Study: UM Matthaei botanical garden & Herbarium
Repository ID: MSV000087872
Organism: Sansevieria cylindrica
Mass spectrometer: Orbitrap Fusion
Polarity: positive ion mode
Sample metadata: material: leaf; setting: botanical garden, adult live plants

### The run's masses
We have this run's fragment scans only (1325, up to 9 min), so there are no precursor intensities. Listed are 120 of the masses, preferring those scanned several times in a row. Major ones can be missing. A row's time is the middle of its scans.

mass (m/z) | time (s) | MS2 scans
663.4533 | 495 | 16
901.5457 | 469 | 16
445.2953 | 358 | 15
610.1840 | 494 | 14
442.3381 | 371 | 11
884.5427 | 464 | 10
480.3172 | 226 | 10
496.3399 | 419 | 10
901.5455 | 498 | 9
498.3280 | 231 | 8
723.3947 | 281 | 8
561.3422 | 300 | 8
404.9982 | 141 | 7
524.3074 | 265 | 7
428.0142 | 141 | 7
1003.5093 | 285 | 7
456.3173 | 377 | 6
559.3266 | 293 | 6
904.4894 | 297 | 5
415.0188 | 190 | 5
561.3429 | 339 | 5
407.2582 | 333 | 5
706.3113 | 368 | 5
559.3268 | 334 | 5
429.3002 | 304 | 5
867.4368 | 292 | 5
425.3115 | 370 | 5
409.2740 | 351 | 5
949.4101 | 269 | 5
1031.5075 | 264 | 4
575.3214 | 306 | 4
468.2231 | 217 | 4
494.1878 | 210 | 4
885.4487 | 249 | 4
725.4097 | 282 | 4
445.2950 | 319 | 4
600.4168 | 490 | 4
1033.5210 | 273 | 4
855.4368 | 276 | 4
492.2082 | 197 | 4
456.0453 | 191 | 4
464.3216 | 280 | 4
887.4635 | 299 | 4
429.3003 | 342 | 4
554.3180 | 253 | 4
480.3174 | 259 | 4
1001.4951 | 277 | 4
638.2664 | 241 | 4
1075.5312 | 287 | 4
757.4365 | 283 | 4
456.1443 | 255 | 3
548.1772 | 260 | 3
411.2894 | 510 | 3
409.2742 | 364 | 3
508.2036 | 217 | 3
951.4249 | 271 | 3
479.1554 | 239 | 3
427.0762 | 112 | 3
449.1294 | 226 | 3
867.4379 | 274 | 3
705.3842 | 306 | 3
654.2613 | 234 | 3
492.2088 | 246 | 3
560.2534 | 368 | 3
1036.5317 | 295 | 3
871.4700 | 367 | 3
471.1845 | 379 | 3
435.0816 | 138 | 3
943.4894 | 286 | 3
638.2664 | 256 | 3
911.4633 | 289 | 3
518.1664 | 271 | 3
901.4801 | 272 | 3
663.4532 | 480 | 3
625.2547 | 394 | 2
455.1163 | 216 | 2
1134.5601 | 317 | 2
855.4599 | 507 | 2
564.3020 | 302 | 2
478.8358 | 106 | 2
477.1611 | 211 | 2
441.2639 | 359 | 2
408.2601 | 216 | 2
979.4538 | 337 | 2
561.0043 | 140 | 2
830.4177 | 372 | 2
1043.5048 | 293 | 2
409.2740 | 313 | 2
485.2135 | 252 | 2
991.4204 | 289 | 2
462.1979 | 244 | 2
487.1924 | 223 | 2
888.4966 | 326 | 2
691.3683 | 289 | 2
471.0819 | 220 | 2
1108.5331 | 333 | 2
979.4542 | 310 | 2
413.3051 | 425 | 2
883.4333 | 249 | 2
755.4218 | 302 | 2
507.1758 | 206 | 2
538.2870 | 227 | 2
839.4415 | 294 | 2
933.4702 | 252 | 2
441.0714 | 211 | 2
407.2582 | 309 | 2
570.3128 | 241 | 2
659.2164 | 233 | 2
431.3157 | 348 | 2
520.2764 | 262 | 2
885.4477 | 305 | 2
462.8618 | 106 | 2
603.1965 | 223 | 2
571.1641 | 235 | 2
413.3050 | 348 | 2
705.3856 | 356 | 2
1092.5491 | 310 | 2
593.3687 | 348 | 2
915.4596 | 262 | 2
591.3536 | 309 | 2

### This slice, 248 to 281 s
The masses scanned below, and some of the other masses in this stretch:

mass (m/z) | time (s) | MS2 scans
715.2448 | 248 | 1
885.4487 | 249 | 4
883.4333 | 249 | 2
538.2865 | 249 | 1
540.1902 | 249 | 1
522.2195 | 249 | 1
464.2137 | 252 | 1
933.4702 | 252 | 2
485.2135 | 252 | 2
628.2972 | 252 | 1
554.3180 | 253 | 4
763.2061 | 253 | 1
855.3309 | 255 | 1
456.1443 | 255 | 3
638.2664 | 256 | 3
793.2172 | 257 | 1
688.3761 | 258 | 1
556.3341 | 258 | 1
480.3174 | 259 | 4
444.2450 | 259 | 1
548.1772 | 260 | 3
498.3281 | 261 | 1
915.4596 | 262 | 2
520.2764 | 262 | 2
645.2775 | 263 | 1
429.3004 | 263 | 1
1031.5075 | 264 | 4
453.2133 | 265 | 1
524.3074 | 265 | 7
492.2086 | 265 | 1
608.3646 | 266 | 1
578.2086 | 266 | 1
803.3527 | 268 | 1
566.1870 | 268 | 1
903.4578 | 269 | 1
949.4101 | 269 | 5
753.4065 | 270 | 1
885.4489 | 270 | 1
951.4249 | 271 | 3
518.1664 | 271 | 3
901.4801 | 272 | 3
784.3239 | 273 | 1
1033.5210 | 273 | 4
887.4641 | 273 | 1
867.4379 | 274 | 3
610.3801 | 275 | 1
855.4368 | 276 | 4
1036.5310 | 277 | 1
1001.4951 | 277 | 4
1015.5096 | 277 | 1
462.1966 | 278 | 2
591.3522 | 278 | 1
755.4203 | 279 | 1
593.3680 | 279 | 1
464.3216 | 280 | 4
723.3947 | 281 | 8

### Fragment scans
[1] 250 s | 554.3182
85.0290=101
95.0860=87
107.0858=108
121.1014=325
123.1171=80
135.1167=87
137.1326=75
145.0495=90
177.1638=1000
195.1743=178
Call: [M+NH4]+ of C25H44O12; a weak lead is CC1=C(CCC(C)OC2OC(CO)C(O)C(O)C2O)C(C)(C)CC(OC2OC(CO)C(O)C(O)C2O)C1 or something close to it.
Peaks:
  85.0290 = C4H5O2+
  95.0860 = C7H11+
  107.0858 = C8H11+
  121.1014 = C9H13+
  123.1171 = C9H15+
  135.1167 = C10H15+
  137.1326 = C10H17+
  145.0495 = C6H9O4+
  177.1638 = C13H21+
  195.1743 = C13H23O+

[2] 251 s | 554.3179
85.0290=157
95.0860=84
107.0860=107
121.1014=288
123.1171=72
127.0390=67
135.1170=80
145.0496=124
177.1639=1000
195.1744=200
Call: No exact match. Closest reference: a known compound, CC(O)C=CC1C(C)CC(OC2OC(COC3OCC(O)(CO)C3O)C(O)C(O)C2O)CC1(C)C ([M+NH4]+ 524.3065), shifted by +30.0106 (+CH2O). Formula C25H44O12, [M+NH4]+. The link is tentative.
Peaks:
  85.0290 = C4H5O2+
  95.0860 = C7H11+
  107.0860 = C8H11+
  121.1014 = C9H13+
  127.0390 = C6H7O3+
  135.1170 = C10H15+
  145.0496 = C6H9O4+
  177.1639 = C13H21+
  195.1744 = C13H23O+

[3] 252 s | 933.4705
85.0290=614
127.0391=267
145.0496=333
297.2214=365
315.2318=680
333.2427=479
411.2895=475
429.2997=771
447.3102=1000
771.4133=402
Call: C45H73O20+; most likely C45H72O20 as [M+H]+. No structure assigned. Class: Steroids and steroid derivatives.
Peaks:
  85.0290 = C4H5O2+
  127.0391 = C6H7O3+
  145.0496 = C6H9O4+
  297.2214 = C21H29O+
  315.2318 = C21H31O2+
  333.2427 = C21H33O3+
  411.2895 = C27H39O3+
  429.2997 = C27H41O4+
  447.3102 = C27H43O5+
  771.4133 = C39H63O15+

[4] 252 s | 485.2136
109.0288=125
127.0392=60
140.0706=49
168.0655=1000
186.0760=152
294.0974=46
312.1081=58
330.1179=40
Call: By mass alone: 127.0392 C6H7O3+, 109.0288 C6H5O2+. Ranked ion formulas (unconfirmed): C22H33N2O10+ 0.49.

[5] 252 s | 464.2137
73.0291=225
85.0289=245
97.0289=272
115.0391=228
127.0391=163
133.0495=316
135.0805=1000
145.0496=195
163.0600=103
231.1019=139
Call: [M+NH4]+ of C20H30O11; a weak lead is COc1ccc(CCOC2OC(COC3OC(CO)C(O)C3O)C(O)C(O)C2O)cc1 or something close to it. Class: Organooxygen compounds.
Peaks:
  73.0291 = C3H5O2+
  85.0289 = C4H5O2+
  97.0289 = C5H5O2+
  115.0391 = C5H7O3+
  127.0391 = C6H7O3+
  133.0495 = C5H9O4+
  135.0805 = C9H11O+
  145.0496 = C6H9O4+
  163.0600 = C6H11O5+
  231.1019 = C14H15O3+
Ranked candidates for C20H30O11 [M+NH4]+:
  COc1ccc(CCOC2OC(COC3OC(CO)C(O)C3O)C(O)C(O)C2O)cc1 (36%)
  COc1ccc(CCOC2OC(COC3OCC(O)C(O)C3O)C(O)C(O)C2O)cc1 (4%)
  none of these (60%)

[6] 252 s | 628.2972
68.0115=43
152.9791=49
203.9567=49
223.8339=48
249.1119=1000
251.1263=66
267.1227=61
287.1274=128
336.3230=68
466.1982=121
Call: Tentative composition C30H46NO13+. A better scan would help confirm this.
Peaks:
  249.1119 = C14H17O4+
  267.1227 = C14H19O5+
  287.1274 = C17H19O4+
  466.1982 = C27H30O7+•

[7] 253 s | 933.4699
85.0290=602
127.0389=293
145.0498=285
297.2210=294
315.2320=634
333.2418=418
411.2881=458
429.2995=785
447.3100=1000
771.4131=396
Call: C45H73O20+; most likely C45H72O20 as [M+H]+. No structure assigned. Class: Steroids and steroid derivatives.
Peaks:
  85.0290 = C4H5O2+
  127.0389 = C6H7O3+
  145.0498 = C6H9O4+
  297.2210 = C21H29O+
  315.2320 = C21H31O2+
  333.2418 = C21H33O3+
  411.2881 = C27H39O3+
  429.2995 = C27H41O4+
  447.3100 = C27H43O5+
  771.4131 = C39H63O15+

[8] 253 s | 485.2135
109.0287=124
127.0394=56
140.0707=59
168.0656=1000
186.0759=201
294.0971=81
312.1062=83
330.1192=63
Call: Tentative composition C25H34NaO8+. This ion alone may not settle the call. Some main peaks are unassigned, so the spectrum may be mixed.

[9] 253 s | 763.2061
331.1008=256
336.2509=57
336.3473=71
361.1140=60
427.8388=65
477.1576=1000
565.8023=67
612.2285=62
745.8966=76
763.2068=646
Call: C33H40NaO19+; most likely C33H40O19 as [M+Na]+. No structure assigned. Class: Flavonoids.
Peaks:
  331.1008 = C12H20NaO9+
  361.1140 = C15H21O10+
  477.1576 = C18H30NaO13+
  763.2068 = C33H40NaO19+ (precursor)
Ranked candidates for C33H40O19 [M+Na]+:
  CC1OC(OCC2OC(Oc3c(-c4ccc(O)cc4)oc4cc(O)cc(O)c4c3=O)C(O)C(OC3OC(C)C(O)C(O)C3O)C2O)C(O)C(O)C1O (20%)
  Clitorin, CC1OC(OCC2OC(Oc3c(-c4ccc(O)cc4)oc4cc(O)cc(O)c4c3=O)C(OC3OC(C)C(O)C(O)C3O)C(O)C2O)C(O)C(O)C1O (11%)
  CC1OC(Oc2c(-c3ccc(O)cc3)oc3cc(O)cc(O)c3c2=O)C(OC2OC(CC3OC(CO)C(O)C(O)C3O)C(O)C(O)C2O)C(O)C1O (5%)
  CC1OC(OC2C(CO)OC(Oc3c(-c4ccc(O)cc4)oc4cc(O)cc(O)c4c3=O)C(O)C2OC2OC(C)C(O)C(O)C2O)C(O)C(O)C1O (4%)
  CC1OC(OC2C(C)OC(Oc3c(-c4ccc(O)cc4)oc4cc(O)cc(O)c4c3=O)C(O)C2O)C(O)C(OC2OC(CO)C(O)C(O)C2O)C1O (in silico) (3%)
  none of these (57%)

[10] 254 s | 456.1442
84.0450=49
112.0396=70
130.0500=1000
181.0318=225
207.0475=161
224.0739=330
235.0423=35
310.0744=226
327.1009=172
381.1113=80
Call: C19H26N3O8S+; most likely C19H25N3O8S as [M+H]+. No structure assigned. Class: Carboxylic acids and derivatives.
Peaks:
  84.0450 = C4H6NO+
  112.0396 = C5H6NO2+
  130.0500 = C5H8NO3+
  181.0318 = C9H9O2S+
  207.0475 = C11H11O2S+
  224.0739 = C11H14NO2S+
  310.0744 = C14H16NO5S+
  327.1009 = C14H19N2O5S+
  381.1113 = C17H21N2O6S+
Ranked candidates for C19H25N3O8S [M+H]+:
  CC=Cc1ccc(O)c(O)c1SCC(NC(=O)CCC(N)C(=O)O)C(=O)NCC(=O)O (in silico) (6%)
  C=CCc1cc(O)c(O)c(SCC(NC(=O)CCC(N)C(=O)O)C(=O)NCC(=O)O)c1 (in silico) (6%)
  none of these (88%)

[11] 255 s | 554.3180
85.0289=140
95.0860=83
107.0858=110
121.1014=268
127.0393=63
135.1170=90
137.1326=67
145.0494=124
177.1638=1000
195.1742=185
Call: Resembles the [M+NH4]+ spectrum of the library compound (CC(O)C=CC1C(C)CC(OC2OC(COC3OCC(O)(CO)C3O)C(O)C(O)C2O)CC1(C)C, m/z 524.3065); the precursor differs by +CH2O. That gives C25H44O12 ([M+NH4]+). Treat the relationship as a lead only.
Peaks:
  85.0289 = C4H5O2+
  95.0860 = C7H11+
  107.0858 = C8H11+
  121.1014 = C9H13+
  127.0393 = C6H7O3+
  135.1170 = C10H15+
  137.1326 = C10H17+
  145.0494 = C6H9O4+
  177.1638 = C13H21+
  195.1742 = C13H23O+

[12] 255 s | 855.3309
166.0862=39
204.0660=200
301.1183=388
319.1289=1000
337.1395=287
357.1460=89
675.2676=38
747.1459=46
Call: C41H51N4O16+; most likely C41H50N4O16 as [M+H]+. No structure assigned.
Peaks:
  204.0660 = C11H10NO3+
  301.1183 = C16H17N2O4+
  319.1289 = C16H19N2O5+
  337.1395 = C16H21N2O6+
  357.1460 = C19H21N2O5+

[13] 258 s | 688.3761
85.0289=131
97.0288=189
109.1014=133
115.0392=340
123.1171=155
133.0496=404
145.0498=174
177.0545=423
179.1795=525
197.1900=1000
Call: C30H58NO16+; most likely C30H54O16 as [M+NH4]+. No structure assigned. Class: Prenol lipids.
Peaks:
  85.0289 = C4H5O2+
  97.0288 = C5H5O2+
  109.1014 = C8H13+
  115.0392 = C5H7O3+
  123.1171 = C9H15+
  133.0496 = C5H9O4+
  145.0498 = C6H9O4+
  177.0545 = C10H9O3+
  179.1795 = C13H23+
  197.1900 = C13H25O+

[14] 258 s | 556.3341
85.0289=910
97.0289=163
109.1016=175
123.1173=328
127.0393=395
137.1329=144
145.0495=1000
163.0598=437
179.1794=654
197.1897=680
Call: [M+NH4]+ of C25H46O12; a weak lead is CC(CCC1C(C)CC(OC2OC(CO)C(O)C(O)C2O)CC1(C)C)OC1OC(CO)C(O)C(O)C1O or something close to it.
Peaks:
  85.0289 = C4H5O2+
  97.0289 = C5H5O2+
  109.1016 = C8H13+
  123.1173 = C9H15+
  127.0393 = C6H7O3+
  137.1329 = C10H17+
  145.0495 = C6H9O4+
  163.0598 = C6H11O5+
  179.1794 = C13H23+
  197.1897 = C13H25O+

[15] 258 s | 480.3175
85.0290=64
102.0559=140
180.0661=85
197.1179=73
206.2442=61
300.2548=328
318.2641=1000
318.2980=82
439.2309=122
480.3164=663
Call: C23H46NO9+; most likely C23H45NO9 as [M+H]+. No structure assigned. Class: Fatty Acyls.
Peaks:
  85.0290 = C4H5O2+
  102.0559 = C4H8NO2+
  180.0661 = C9H10NO3+
  197.1179 = C11H17O3+
  300.2548 = C17H34NO3+
  318.2641 = C17H36NO4+
  480.3164 = C23H46NO9+ (precursor)

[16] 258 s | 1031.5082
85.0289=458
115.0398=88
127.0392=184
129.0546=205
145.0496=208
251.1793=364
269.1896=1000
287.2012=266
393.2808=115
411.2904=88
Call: [M+H-H2O]+ of C50H80O23; a weak lead is Ruscoside, C=C(CCC1(O)OC2CC3C4CC=C5CC(OC6OCC(O)C(O)C6OC6OC(C)C(O)C(OC7OC(CO)C(O)C(O)C7O)C6O)CC(O)C5(C)C4CCC3(C)C2C1C)COC1OC(CO)C(O)C(O)C1O or something close to it. Class: Steroids and steroid derivatives.
Peaks:
  85.0289 = C4H5O2+
  115.0398 = C5H7O3+
  127.0392 = C6H7O3+
  129.0546 = C6H9O3+
  145.0496 = C6H9O4+
  251.1793 = C19H23+
  269.1896 = C19H25O+
  287.2012 = C19H27O2+
  393.2808 = C27H37O2+
  411.2904 = C27H39O3+

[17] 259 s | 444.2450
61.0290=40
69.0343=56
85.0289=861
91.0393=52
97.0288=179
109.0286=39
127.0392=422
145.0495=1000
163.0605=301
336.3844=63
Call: C18H38NO11+; most likely C18H34O11 as [M+NH4]+. No structure assigned.
Peaks:
  61.0290 = C2H5O2+
  69.0343 = C4H5O+
  85.0289 = C4H5O2+
  91.0393 = C3H7O3+
  97.0288 = C5H5O2+
  127.0392 = C6H7O3+
  145.0495 = C6H9O4+
  163.0605 = C6H11O5+
Ranked candidates for C18H34O11 [M+NH4]+:
  CCCCCCOC1OC(CO)C(OC2OC(CO)C(O)C(O)C2O)C(O)C1O (25%)
  CCCCCCOC1OC(COC2OC(CO)C(O)C(O)C2O)C(O)C(O)C1O (4%)
  none of these (71%)

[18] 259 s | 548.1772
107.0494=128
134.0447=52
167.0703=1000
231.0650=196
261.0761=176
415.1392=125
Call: Ranked ion formulas (unconfirmed): C26H30NO12+ 0.83; C21H35NNaO12S+ 0.08. Assuming C26H30NO12+: peaks explained: 415.1392 C22H23O8+, 261.0761 C14H13O5+, 231.0650 C13H11O4+, 167.0703 C9H11O3+, 107.0494 C7H7O+.

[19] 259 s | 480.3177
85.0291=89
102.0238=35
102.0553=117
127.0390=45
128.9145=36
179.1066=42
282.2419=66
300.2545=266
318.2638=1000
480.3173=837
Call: C23H46NO9+; most likely C23H45NO9 as [M+H]+. No structure assigned.
Peaks:
  85.0291 = C4H5O2+
  102.0553 = C4H8NO2+
  127.0390 = C6H7O3+
  179.1066 = C11H15O2+
  282.2419 = C17H32NO2+
  300.2545 = C17H34NO3+
  318.2638 = C17H36NO4+
  480.3173 = C23H46NO9+ (precursor)

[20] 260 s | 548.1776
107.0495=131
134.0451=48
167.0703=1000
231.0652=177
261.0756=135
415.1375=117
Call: Ranked ion formulas (unconfirmed): C26H30NO12+ 0.55. Assuming C26H30NO12+: fragment formulas: 415.1375 C22H23O8+, 261.0756 C14H13O5+, 231.0652 C13H11O4+, 167.0703 C9H11O3+, 107.0495 C7H7O+.

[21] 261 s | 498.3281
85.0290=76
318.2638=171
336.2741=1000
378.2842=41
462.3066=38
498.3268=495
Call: C23H48NO10+; most likely C23H47NO10 as [M+H]+. No structure assigned. Class: Fatty Acyls.
Peaks:
  85.0290 = C4H5O2+
  318.2638 = C17H36NO4+
  336.2741 = C17H38NO5+
  378.2842 = C19H40NO6+
  498.3268 = C23H48NO10+ (precursor)

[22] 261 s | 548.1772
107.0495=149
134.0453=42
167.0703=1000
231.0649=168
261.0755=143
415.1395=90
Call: Ranked ion formulas (unconfirmed): C26H30NO12+ 0.81. Assuming C26H30NO12+: fragments: 415.1395 C22H23O8+, 261.0755 C14H13O5+, 231.0649 C13H11O4+, 167.0703 C9H11O3+, 107.0495 C7H7O+.

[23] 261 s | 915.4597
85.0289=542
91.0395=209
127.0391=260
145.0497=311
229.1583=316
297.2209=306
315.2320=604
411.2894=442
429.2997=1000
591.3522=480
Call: C45H71O19+; most likely C45H70O19 as [M+H]+. No structure assigned. Class: Steroids and steroid derivatives.
Peaks:
  85.0289 = C4H5O2+
  91.0395 = C3H7O3+
  127.0391 = C6H7O3+
  145.0497 = C6H9O4+
  229.1583 = C16H21O+
  297.2209 = C21H29O+
  315.2320 = C21H31O2+
  411.2894 = C27H39O3+
  429.2997 = C27H41O4+
  591.3522 = C33H51O9+

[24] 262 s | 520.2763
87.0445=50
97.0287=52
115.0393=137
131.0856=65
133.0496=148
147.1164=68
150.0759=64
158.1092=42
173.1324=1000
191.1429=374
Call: Level 3: related to the [M+NH4]+ ion of a known compound, CC(C=CC1(O)C(C)CC(=O)CC1(C)C)OC1OC(COC2OCC(O)C(O)C2O)C(O)C(O)C1O, with -H2O (-18.0106 Da). Ion formula C24H42NO11+. The scaffold is a hypothesis.
Peaks:
  87.0445 = C4H7O2+
  97.0287 = C5H5O2+
  115.0393 = C5H7O3+
  133.0496 = C5H9O4+
  173.1324 = C13H17+
  191.1429 = C13H19O+

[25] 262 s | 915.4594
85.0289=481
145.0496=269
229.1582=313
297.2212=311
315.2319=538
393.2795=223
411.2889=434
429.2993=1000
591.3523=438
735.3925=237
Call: C45H71O19+; most likely C45H70O19 as [M+H]+. No structure assigned. Class: Steroids and steroid derivatives.
Peaks:
  85.0289 = C4H5O2+
  145.0496 = C6H9O4+
  229.1582 = C16H21O+
  297.2212 = C21H29O+
  315.2319 = C21H31O2+
  393.2795 = C27H37O2+
  411.2889 = C27H39O3+
  429.2993 = C27H41O4+
  591.3523 = C33H51O9+
  735.3925 = C39H59O13+

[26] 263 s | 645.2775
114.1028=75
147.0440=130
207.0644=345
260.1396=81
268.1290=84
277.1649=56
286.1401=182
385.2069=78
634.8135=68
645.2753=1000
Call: C31H41N4O11+; most likely C31H40N4O11 as [M+H]+. No structure assigned. A better scan would help confirm this.
Peaks:
  114.1028 = C5H12N3+
  147.0440 = C9H7O2+
  207.0644 = C11H11O4+
  260.1396 = C14H18N3O2+
  268.1290 = C12H18N3O4+
  286.1401 = C12H20N3O5+
  645.2753 = C31H41N4O11+ (precursor)
Ranked candidates for C31H40N4O11 [M+H]+:
  COc1cc(C=CC(=O)OCC2OC(Oc3ccc(C=CC(=O)NCCCCNC(=N)N)cc3)C(O)C(O)C2O)cc(OC)c1O (in silico) (13%)
  none of these (87%)

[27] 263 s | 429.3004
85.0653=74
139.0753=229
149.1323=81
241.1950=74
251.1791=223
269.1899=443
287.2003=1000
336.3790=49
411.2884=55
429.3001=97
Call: Composition C27H41O4+; not identified further.
Peaks:
  85.0653 = C5H9O+
  139.0753 = C8H11O2+
  149.1323 = C11H17+
  241.1950 = C18H25+
  251.1791 = C19H23+
  269.1899 = C19H25O+
  287.2003 = C19H27O2+
  411.2884 = C27H39O3+
  429.3001 = C27H41O4+ (precursor)

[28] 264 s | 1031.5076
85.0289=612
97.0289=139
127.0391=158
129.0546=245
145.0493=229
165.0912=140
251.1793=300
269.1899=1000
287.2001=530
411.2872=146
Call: [M+H-H2O]+ of C50H80O23; a weak lead is Ruscoside, C=C(CCC1(O)OC2CC3C4CC=C5CC(OC6OCC(O)C(O)C6OC6OC(C)C(O)C(OC7OC(CO)C(O)C(O)C7O)C6O)CC(O)C5(C)C4CCC3(C)C2C1C)COC1OC(CO)C(O)C(O)C1O or something close to it. Class: Steroids and steroid derivatives.
Peaks:
  85.0289 = C4H5O2+
  97.0289 = C5H5O2+
  127.0391 = C6H7O3+
  129.0546 = C6H9O3+
  145.0493 = C6H9O4+
  165.0912 = C10H13O2+
  251.1793 = C19H23+
  269.1899 = C19H25O+
  287.2001 = C19H27O2+

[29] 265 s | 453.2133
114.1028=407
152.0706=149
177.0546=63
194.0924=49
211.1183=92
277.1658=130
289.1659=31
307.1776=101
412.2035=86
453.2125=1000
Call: Tentative composition C24H29N4O5+. This ion alone may not settle the call.
Peaks:
  114.1028 = C5H12N3+
  152.0706 = C8H10NO2+
  177.0546 = C10H9O3+
  194.0924 = C9H12N3O2+
  211.1183 = C9H15N4O2+
  277.1658 = C14H21N4O2+
  289.1659 = C15H21N4O2+
  307.1776 = C15H23N4O3+
  453.2125 = C24H29N4O5+ (precursor)

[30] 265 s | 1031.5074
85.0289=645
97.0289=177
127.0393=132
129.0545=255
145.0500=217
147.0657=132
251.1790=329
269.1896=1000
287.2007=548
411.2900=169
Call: [M+H-H2O]+ of C50H80O23; a weak lead is Ruscoside, C=C(CCC1(O)OC2CC3C4CC=C5CC(OC6OCC(O)C(O)C6OC6OC(C)C(O)C(OC7OC(CO)C(O)C(O)C7O)C6O)CC(O)C5(C)C4CCC3(C)C2C1C)COC1OC(CO)C(O)C(O)C1O or something close to it. Class: Steroids and steroid derivatives.
Peaks:
  85.0289 = C4H5O2+
  97.0289 = C5H5O2+
  127.0393 = C6H7O3+
  129.0545 = C6H9O3+
  145.0500 = C6H9O4+
  147.0657 = C6H11O4+
  251.1790 = C19H23+
  269.1896 = C19H25O+
  287.2007 = C19H27O2+
  411.2900 = C27H39O3+

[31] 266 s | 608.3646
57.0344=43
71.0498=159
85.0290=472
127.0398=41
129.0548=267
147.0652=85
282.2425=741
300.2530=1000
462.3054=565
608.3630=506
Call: Neutral losses: C6H10O4 to 462.3054. Ranked ion formulas (unconfirmed): C29H54NO12+ 0.63. Assuming C29H54NO12+: fragment formulas: 462.3054 C23H44NO8+, 300.2530 C17H34NO3+, 282.2425 C17H32NO2+, 147.0652 C6H11O4+, 129.0548 C6H9O3+, 127.0398 C6H7O3+, 85.0290 C4H5O2+, 71.0498 C4H7O+, 57.0344 C3H5O+.

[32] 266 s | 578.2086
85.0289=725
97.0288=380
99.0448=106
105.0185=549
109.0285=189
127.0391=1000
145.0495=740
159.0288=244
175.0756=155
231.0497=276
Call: C24H36NO15+; most likely C24H32O15 as [M+NH4]+. No structure assigned.
Peaks:
  85.0289 = C4H5O2+
  97.0288 = C5H5O2+
  99.0448 = C5H7O2+
  105.0185 = C3H5O4+
  109.0285 = C6H5O2+
  127.0391 = C6H7O3+
  145.0495 = C6H9O4+
  159.0288 = C6H7O5+
  175.0756 = C11H11O2+
  231.0497 = C9H11O7+

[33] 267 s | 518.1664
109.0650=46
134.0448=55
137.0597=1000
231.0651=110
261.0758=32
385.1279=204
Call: Tentative composition C25H28NO11+. A better scan would help confirm this.
Peaks:
  109.0650 = C7H9O+
  134.0448 = C4H8NO4+
  137.0597 = C8H9O2+
  231.0651 = C13H11O4+
  385.1279 = C21H21O7+

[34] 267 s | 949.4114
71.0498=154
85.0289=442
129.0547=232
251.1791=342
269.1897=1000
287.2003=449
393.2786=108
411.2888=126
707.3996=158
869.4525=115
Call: Tentative composition C44H69O20S+.
Peaks:
  71.0498 = C4H7O+
  85.0289 = C4H5O2+
  129.0547 = C6H9O3+
  251.1791 = C19H23+
  269.1897 = C19H25O+
  287.2003 = C19H27O2+
  393.2786 = C27H37O2+
  411.2888 = C27H39O3+
  869.4525 = C44H69O17+

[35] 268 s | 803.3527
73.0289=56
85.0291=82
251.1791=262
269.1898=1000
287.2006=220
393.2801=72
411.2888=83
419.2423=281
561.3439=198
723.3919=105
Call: Tentative composition C38H59O16S+.
Peaks:
  73.0289 = C3H5O2+
  85.0291 = C4H5O2+
  251.1791 = C19H23+
  269.1898 = C19H25O+
  287.2006 = C19H27O2+
  393.2801 = C27H37O2+
  411.2888 = C27H39O3+
  723.3919 = C38H59O13+

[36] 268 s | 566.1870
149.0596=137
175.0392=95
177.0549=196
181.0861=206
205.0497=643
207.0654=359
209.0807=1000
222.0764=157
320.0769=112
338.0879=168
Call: Tentative composition C26H32NO13+.
Peaks:
  149.0596 = C9H9O2+
  175.0392 = C10H7O3+
  177.0549 = C10H9O3+
  181.0861 = C10H13O3+
  205.0497 = C11H9O4+
  207.0654 = C11H11O4+
  209.0807 = C11H13O4+
  222.0764 = C11H12NO4+
  320.0769 = C15H14NO7+
  338.0879 = C15H16NO8+

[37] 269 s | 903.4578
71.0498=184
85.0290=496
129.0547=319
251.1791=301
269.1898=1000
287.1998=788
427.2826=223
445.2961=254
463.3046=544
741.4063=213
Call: C44H71O19+; most likely C44H70O19 as [M+H]+. No structure assigned. Class: Steroids and steroid derivatives.
Peaks:
  71.0498 = C4H7O+
  85.0290 = C4H5O2+
  129.0547 = C6H9O3+
  251.1791 = C19H23+
  269.1898 = C19H25O+
  287.1998 = C19H27O2+
  427.2826 = C27H39O4+
  445.2961 = C27H41O5+
  463.3046 = C27H43O6+
  741.4063 = C38H61O14+
Ranked candidates for C44H70O19 [M+H]+:
  CC1COC2(OC3CC4C5CC=C6CC(O)CC(OC7OCC(O)C(O)C7OC7OC(C)C(O)C(O)C7O)C6(C)C5CCC4(C)C3C2C)C(O)C1OC1OC(CO)C(O)C(O)C1O (in silico) (12%)
  none of these (88%)

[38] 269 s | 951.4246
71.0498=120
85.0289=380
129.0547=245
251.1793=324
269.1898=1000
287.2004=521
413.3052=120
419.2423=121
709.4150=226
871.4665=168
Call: Neutral losses: SO3 to 871.4665. By mass alone: 129.0547 C6H9O3+, 85.0289 C4H5O2+, 71.0498 C4H7O+.

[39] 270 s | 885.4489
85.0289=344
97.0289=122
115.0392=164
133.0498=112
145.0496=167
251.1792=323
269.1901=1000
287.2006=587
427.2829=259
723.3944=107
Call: Appears at about the same time as scan 37, and the two masses fit one molecule, C44H70O19, as [M+H]+ there and [M+H-H2O]+ here. So this ion is probably C44H69O18+.
Peaks:
  85.0289 = C4H5O2+
  97.0289 = C5H5O2+
  115.0392 = C5H7O3+
  133.0498 = C5H9O4+
  145.0496 = C6H9O4+
  251.1792 = C19H23+
  269.1901 = C19H25O+
  287.2006 = C19H27O2+
  427.2829 = C27H39O4+
  723.3944 = C38H59O13+

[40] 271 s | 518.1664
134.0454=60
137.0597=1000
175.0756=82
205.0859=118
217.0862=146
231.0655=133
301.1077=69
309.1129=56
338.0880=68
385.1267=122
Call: Ranked ion formulas (unconfirmed): C25H28NO11+ 0.75. The first would be C25H24O11 as [M+NH4]+. Assuming C25H28NO11+: fragments: 385.1267 C21H21O7+, 338.0880 C15H16NO8+, 309.1129 C19H17O4+, 301.1077 C17H17O5+, 231.0655 C13H11O4+, 217.0862 C13H13O3+, 205.0859 C12H13O3+, 175.0756 C11H11O2+, 137.0597 C8H9O2+.

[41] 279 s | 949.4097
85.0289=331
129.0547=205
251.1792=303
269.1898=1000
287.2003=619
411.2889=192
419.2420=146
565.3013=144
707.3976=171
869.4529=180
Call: Tentative composition C44H69O20S+.
Peaks:
  85.0289 = C4H5O2+
  129.0547 = C6H9O3+
  251.1792 = C19H23+
  269.1898 = C19H25O+
  287.2003 = C19H27O2+
  411.2889 = C27H39O3+
  565.3013 = C30H45O10+
  869.4529 = C44H69O17+

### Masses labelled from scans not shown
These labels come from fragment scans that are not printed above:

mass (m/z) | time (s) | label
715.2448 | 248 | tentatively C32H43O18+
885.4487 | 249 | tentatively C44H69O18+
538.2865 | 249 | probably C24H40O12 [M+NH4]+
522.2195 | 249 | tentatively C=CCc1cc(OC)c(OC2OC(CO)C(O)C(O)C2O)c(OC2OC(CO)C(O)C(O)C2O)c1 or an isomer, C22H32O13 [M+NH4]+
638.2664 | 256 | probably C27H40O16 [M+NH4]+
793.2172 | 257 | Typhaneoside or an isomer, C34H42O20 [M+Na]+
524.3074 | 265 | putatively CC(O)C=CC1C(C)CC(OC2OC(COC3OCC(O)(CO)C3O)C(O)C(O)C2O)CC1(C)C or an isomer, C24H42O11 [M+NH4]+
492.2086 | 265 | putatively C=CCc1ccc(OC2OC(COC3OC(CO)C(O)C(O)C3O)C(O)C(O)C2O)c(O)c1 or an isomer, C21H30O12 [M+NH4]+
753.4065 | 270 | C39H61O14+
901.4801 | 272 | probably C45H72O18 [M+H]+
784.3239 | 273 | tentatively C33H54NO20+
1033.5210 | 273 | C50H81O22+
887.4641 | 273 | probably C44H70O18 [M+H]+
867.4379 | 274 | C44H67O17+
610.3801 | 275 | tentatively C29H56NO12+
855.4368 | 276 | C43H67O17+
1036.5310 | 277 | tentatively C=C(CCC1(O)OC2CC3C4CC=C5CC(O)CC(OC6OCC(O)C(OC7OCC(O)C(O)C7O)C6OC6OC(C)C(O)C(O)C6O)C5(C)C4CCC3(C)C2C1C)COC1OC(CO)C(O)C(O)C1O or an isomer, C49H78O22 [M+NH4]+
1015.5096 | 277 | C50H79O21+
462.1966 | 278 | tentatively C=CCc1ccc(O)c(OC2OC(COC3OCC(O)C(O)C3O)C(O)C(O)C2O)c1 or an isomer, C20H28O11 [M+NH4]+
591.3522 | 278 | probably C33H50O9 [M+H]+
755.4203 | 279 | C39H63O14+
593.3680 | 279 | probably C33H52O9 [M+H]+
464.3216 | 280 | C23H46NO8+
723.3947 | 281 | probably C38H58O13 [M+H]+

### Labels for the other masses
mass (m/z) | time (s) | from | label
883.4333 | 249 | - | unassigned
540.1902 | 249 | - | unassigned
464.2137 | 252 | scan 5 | tentatively COc1ccc(CCOC2OC(COC3OC(CO)C(O)C3O)C(O)C(O)C2O)cc1 or an isomer, C20H30O11 [M+NH4]+
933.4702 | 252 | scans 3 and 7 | probably C45H72O20 [M+H]+
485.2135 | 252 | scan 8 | tentatively C25H34NaO8+ (the spectrum may be mixed)
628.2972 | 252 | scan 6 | tentatively C30H46NO13+
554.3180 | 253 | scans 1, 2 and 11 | tentatively CC1=C(CCC(C)OC2OC(CO)C(O)C(O)C2O)C(C)(C)CC(OC2OC(CO)C(O)C(O)C2O)C1 or an isomer, C25H44O12 [M+NH4]+
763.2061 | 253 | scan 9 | probably C33H40O19 [M+Na]+
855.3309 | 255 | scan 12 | probably C41H50N4O16 [M+H]+
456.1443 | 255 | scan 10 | probably C19H25N3O8S [M+H]+
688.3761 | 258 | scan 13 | probably C30H54O16 [M+NH4]+
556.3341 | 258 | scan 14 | tentatively CC(CCC1C(C)CC(OC2OC(CO)C(O)C(O)C2O)CC1(C)C)OC1OC(CO)C(O)C(O)C1O or an isomer, C25H46O12 [M+NH4]+
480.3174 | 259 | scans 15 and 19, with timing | probably [M+H-H2O]+ of the molecule that gives 498.3281 (C23H47NO10)
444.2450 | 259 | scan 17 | probably C18H34O11 [M+NH4]+
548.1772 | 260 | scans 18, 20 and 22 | unassigned
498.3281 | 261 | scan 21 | probably C23H47NO10 [M+H]+
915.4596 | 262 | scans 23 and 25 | probably C45H70O19 [M+H]+
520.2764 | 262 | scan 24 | C24H42NO11+
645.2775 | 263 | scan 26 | probably C31H40N4O11 [M+H]+
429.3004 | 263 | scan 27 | C27H41O4+
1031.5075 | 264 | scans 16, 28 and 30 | tentatively Ruscoside or an isomer, C50H80O23 [M+H-H2O]+
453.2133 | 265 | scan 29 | tentatively C24H29N4O5+
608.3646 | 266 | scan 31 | unassigned
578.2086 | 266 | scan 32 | probably C24H32O15 [M+NH4]+
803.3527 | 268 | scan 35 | tentatively C38H59O16S+
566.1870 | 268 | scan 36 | tentatively C26H32NO13+
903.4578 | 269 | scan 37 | probably C44H70O19 [M+H]+
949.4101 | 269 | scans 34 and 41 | tentatively C44H69O20S+
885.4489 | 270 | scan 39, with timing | probably [M+H-H2O]+ of the molecule that gives 903.4578 (C44H70O19)
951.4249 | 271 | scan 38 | unassigned
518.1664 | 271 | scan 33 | tentatively C25H28NO11+
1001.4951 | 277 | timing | probably [M+H-H2O]+ of the molecule that gives 1036.5310 (C49H78O22)

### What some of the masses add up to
- At 261 s, 2 masses probably come from one molecule, C23H47NO10: 498.3281 [M+H]+ and 480.3174 [M+H-H2O]+.
- At 269 s, 2 masses probably come from one molecule, C44H70O19: 903.4578 [M+H]+ and 885.4489 [M+H-H2O]+.
- At 277 s, 2 masses probably come from one molecule, tentatively C=C(CCC1(O)OC2CC3C4CC=C5CC(O)CC(OC6OCC(O)C(OC7OCC(O)C(O)C7O)C6OC6OC(C)C(O)C(O)C6O)C5(C)C4CCC3(C)C2C1C)COC1OC(CO)C(O)C(O)C1O or an isomer (C49H78O22): 1036.5310 [M+NH4]+ and 1001.4951 [M+H-H2O]+.